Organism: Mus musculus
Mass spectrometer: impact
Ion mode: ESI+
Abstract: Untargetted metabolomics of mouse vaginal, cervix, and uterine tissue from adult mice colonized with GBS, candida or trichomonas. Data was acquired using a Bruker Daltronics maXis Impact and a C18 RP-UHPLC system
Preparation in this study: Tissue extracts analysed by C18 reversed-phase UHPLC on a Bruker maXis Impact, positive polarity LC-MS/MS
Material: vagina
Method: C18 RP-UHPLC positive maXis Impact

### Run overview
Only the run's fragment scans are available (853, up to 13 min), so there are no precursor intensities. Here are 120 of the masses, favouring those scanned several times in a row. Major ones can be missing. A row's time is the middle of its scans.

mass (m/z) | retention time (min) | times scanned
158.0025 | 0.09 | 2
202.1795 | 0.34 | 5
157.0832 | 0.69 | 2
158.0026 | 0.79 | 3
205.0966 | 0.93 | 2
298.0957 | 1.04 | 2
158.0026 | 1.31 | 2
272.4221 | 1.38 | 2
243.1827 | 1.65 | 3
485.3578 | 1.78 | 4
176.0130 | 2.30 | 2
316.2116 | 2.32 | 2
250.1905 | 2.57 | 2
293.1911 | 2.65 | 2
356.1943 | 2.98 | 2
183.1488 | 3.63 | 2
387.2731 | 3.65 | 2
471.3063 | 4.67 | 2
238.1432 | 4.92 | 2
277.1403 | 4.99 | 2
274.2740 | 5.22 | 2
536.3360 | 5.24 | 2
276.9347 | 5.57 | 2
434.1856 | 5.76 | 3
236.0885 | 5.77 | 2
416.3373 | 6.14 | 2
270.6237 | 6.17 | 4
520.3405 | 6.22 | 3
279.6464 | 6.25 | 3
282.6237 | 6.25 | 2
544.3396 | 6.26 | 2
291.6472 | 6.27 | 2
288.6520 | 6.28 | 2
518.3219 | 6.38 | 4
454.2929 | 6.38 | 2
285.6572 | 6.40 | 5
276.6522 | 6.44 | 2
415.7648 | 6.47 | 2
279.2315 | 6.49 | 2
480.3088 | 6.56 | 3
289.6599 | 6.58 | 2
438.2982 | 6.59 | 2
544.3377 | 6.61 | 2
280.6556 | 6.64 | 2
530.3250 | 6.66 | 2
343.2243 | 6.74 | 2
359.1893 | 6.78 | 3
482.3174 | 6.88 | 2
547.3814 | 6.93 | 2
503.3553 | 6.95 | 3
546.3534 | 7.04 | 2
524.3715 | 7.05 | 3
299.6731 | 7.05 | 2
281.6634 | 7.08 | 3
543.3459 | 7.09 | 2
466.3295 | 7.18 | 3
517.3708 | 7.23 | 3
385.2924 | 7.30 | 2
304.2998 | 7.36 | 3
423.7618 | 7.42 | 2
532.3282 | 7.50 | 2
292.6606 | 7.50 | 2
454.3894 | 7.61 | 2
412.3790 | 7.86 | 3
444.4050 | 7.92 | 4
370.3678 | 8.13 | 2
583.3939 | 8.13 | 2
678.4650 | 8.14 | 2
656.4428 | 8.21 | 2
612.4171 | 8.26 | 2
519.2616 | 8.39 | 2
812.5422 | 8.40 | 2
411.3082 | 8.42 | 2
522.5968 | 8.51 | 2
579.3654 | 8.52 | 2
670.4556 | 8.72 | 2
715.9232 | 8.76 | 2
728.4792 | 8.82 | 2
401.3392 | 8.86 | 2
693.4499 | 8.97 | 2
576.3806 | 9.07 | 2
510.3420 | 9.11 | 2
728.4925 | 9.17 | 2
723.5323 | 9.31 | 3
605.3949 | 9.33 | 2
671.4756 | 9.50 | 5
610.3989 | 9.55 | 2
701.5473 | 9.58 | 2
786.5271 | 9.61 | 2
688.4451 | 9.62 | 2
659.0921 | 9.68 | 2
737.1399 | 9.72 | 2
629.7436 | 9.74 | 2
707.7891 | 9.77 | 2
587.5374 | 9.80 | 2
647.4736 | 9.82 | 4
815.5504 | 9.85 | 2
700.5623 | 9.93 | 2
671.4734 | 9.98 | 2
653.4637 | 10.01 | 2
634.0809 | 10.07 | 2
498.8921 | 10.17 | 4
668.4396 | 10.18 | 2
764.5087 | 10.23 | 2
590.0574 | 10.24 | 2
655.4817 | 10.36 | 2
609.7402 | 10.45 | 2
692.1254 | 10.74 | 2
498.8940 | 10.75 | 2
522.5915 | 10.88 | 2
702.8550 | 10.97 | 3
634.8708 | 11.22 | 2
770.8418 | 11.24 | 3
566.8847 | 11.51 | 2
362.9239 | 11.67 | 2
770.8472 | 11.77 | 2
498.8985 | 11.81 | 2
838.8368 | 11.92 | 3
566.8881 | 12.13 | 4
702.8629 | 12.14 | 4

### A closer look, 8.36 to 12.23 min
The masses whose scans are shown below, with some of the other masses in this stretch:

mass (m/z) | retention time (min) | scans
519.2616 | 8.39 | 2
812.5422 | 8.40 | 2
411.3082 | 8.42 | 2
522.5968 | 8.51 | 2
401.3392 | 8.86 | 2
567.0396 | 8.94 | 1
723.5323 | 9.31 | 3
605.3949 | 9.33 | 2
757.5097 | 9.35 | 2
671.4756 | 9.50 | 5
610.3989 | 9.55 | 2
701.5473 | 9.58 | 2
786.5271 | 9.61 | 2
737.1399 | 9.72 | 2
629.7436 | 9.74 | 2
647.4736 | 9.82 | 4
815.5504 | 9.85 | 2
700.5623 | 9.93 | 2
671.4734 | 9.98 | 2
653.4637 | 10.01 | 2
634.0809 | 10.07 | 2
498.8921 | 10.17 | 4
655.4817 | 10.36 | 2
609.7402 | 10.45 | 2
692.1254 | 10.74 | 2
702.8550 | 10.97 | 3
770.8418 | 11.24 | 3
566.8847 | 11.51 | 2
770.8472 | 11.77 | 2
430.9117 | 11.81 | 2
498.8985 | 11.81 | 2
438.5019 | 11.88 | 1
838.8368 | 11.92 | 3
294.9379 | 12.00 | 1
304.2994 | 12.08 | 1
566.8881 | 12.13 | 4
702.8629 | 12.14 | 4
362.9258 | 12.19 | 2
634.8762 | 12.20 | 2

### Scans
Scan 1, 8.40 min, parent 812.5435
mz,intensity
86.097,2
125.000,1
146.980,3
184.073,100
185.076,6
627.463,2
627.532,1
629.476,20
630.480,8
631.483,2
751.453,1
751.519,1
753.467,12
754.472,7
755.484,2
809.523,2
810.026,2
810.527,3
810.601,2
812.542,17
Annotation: Tentative composition C42H80NNaO10P+. Confidence 0.62. Class: Glycerophospholipids.
Peak assignments: 753.467 C39H71NaO10P+; 812.542 precursor

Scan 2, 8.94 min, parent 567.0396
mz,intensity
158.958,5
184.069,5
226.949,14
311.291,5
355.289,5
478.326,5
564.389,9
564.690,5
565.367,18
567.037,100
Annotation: Reads as inorganic or metal-containing ion. A better scan would help confirm this. Confidence 0.78.

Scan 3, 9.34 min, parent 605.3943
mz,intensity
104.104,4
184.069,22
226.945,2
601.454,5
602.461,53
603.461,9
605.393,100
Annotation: Tentative composition C30H58N2O8P+. A better scan would help confirm this.

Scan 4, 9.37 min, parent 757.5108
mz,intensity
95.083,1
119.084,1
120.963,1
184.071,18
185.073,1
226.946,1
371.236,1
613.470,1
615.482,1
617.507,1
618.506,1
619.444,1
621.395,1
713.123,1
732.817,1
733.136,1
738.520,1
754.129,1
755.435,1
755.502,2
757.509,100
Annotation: Tentative composition C40H74N2O9P+. A better scan would help confirm this.

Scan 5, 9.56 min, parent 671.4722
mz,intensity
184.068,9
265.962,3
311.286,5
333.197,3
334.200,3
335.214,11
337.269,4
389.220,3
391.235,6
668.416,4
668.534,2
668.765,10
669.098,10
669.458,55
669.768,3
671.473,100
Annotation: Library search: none. Ranked ion formulas (unconfirmed): C34H69N2NaO7P+, score 0.21.

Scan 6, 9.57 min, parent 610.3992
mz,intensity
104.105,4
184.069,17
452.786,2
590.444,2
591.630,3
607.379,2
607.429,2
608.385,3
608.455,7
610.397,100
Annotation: Tentative composition C35H58NNaO4P+. A better scan would help confirm this.

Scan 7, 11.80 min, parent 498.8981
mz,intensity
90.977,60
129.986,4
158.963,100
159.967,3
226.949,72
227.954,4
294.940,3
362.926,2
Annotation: Reads as salt cluster ion. Confidence 0.96.

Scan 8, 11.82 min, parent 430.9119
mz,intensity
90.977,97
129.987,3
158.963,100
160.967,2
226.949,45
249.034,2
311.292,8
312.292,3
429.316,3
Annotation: Reads as salt cluster ion. Confidence 0.80.

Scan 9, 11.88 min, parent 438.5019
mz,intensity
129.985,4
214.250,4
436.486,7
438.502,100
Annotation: Tentative composition C30H64N+. A better scan would help confirm this.

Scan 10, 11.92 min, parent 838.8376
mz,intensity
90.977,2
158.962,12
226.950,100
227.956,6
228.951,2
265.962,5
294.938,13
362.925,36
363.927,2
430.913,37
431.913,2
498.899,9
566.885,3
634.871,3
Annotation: Reads as salt cluster ion. Confidence 0.89.

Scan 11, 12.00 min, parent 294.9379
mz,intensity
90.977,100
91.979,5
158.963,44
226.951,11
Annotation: Reads as salt cluster ion. Confidence 0.80.

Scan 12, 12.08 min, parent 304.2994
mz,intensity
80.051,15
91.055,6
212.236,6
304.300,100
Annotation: Tentative composition C21H38N+.

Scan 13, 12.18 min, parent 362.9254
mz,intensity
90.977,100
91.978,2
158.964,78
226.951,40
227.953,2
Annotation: Reads as salt cluster ion. Confidence 0.80.

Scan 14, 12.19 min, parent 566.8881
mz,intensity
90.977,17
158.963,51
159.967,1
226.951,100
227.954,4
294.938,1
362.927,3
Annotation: Reads as salt cluster ion. Confidence 0.80.

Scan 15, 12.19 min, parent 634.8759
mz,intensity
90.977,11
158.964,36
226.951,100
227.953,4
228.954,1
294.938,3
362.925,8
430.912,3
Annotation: Reads as salt cluster ion. Confidence 0.80.

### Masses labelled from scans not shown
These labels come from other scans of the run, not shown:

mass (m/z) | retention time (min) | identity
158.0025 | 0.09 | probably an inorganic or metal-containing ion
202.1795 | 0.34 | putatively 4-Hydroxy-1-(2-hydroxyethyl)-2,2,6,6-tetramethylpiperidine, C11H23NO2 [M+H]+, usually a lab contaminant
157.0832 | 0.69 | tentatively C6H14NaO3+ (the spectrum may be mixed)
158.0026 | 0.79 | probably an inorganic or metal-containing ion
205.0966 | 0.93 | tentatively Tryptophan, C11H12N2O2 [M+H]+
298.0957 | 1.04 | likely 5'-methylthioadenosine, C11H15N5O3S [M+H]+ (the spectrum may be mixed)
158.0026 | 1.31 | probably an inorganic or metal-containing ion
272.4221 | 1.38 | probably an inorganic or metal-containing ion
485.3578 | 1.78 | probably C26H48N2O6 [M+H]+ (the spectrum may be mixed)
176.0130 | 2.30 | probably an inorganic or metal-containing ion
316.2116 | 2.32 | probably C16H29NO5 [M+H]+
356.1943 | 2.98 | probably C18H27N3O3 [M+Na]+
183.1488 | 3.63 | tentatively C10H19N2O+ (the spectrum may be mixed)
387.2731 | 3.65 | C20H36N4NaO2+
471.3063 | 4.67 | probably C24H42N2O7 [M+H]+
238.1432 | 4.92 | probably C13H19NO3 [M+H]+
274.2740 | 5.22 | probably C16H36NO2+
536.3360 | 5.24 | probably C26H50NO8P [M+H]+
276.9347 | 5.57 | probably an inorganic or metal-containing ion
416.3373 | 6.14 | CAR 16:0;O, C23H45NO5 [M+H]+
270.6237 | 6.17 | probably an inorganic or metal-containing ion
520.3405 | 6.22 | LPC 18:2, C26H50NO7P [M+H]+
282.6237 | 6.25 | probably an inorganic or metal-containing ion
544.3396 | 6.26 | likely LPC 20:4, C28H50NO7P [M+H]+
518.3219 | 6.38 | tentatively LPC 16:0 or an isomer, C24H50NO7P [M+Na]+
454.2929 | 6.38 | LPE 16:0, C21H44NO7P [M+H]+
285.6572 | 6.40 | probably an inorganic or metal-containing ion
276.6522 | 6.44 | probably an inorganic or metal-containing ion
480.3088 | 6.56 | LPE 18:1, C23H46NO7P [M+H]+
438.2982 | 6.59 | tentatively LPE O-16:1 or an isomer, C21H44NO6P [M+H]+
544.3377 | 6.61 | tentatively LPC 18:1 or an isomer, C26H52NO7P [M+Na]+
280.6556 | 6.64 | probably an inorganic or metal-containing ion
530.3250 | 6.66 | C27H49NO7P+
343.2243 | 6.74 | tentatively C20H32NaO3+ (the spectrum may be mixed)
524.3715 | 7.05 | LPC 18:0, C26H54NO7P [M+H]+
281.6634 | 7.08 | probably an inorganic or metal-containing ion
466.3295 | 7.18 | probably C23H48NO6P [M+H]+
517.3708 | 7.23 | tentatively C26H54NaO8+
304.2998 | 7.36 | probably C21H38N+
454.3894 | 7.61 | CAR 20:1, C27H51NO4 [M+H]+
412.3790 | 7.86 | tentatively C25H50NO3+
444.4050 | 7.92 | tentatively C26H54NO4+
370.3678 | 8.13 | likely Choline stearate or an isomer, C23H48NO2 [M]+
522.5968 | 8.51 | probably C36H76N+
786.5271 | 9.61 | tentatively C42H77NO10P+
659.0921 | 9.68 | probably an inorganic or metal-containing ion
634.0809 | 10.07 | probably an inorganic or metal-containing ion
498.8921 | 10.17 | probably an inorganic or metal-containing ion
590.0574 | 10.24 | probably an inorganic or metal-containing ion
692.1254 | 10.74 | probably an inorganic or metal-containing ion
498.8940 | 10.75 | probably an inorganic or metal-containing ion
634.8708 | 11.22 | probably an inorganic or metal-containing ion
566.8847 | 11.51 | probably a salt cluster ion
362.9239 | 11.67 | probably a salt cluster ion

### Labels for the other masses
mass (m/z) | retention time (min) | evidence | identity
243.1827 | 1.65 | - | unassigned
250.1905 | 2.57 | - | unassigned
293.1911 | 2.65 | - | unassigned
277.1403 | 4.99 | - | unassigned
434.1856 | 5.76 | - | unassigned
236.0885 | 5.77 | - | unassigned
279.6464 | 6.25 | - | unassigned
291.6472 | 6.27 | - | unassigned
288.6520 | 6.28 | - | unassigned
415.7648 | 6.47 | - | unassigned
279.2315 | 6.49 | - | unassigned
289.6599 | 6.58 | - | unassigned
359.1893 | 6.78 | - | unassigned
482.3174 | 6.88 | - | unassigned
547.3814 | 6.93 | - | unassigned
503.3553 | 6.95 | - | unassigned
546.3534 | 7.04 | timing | probably [M+Na]+ of the molecule that gives 524.3715 (LPC 18:0)
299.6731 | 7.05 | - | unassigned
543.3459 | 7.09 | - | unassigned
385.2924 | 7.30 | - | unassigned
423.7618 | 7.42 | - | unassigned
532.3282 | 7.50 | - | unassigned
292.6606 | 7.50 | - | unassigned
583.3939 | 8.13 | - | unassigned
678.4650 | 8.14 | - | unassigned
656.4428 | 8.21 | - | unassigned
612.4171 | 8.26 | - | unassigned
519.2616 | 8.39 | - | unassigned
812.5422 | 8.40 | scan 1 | tentatively C42H80NNaO10P+
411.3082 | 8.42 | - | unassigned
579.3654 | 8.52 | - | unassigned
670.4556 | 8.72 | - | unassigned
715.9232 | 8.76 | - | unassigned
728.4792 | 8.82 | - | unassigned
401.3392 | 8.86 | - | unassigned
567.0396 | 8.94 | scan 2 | probably an inorganic or metal-containing ion
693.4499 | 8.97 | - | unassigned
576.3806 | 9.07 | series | likely a PEG-type polymer or detergent, one of a series 44.026 Da apart in neutral mass
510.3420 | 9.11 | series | likely a PEG-type polymer or detergent, one of a series 44.026 Da apart in neutral mass
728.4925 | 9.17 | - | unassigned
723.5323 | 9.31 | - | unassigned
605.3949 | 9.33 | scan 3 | tentatively C30H58N2O8P+
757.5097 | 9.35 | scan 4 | tentatively C40H74N2O9P+
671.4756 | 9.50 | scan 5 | unassigned
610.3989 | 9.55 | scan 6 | tentatively C35H58NNaO4P+
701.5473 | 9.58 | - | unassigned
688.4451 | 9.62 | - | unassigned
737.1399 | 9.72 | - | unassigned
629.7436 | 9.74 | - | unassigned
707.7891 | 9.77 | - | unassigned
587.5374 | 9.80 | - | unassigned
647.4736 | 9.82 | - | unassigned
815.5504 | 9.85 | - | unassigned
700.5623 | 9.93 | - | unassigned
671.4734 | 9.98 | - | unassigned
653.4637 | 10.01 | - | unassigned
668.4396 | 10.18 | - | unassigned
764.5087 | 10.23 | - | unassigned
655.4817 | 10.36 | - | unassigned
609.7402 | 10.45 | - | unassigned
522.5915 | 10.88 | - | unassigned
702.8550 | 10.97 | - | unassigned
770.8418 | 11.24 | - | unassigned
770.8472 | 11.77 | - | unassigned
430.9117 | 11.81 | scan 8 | probably a salt cluster ion
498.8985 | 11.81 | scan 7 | probably a salt cluster ion
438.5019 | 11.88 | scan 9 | tentatively C30H64N+
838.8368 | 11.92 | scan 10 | probably a salt cluster ion
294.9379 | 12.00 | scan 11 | probably a salt cluster ion
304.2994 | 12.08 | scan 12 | tentatively C21H38N+
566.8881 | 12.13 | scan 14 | probably a salt cluster ion
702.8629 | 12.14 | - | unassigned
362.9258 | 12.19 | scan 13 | probably a salt cluster ion
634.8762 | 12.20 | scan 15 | probably a salt cluster ion

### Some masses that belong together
- At 7.05 min, 2 masses probably come from one molecule, LPC 18:0 (C26H54NO7P): 524.3715 [M+H]+ and 546.3534 [M+Na]+.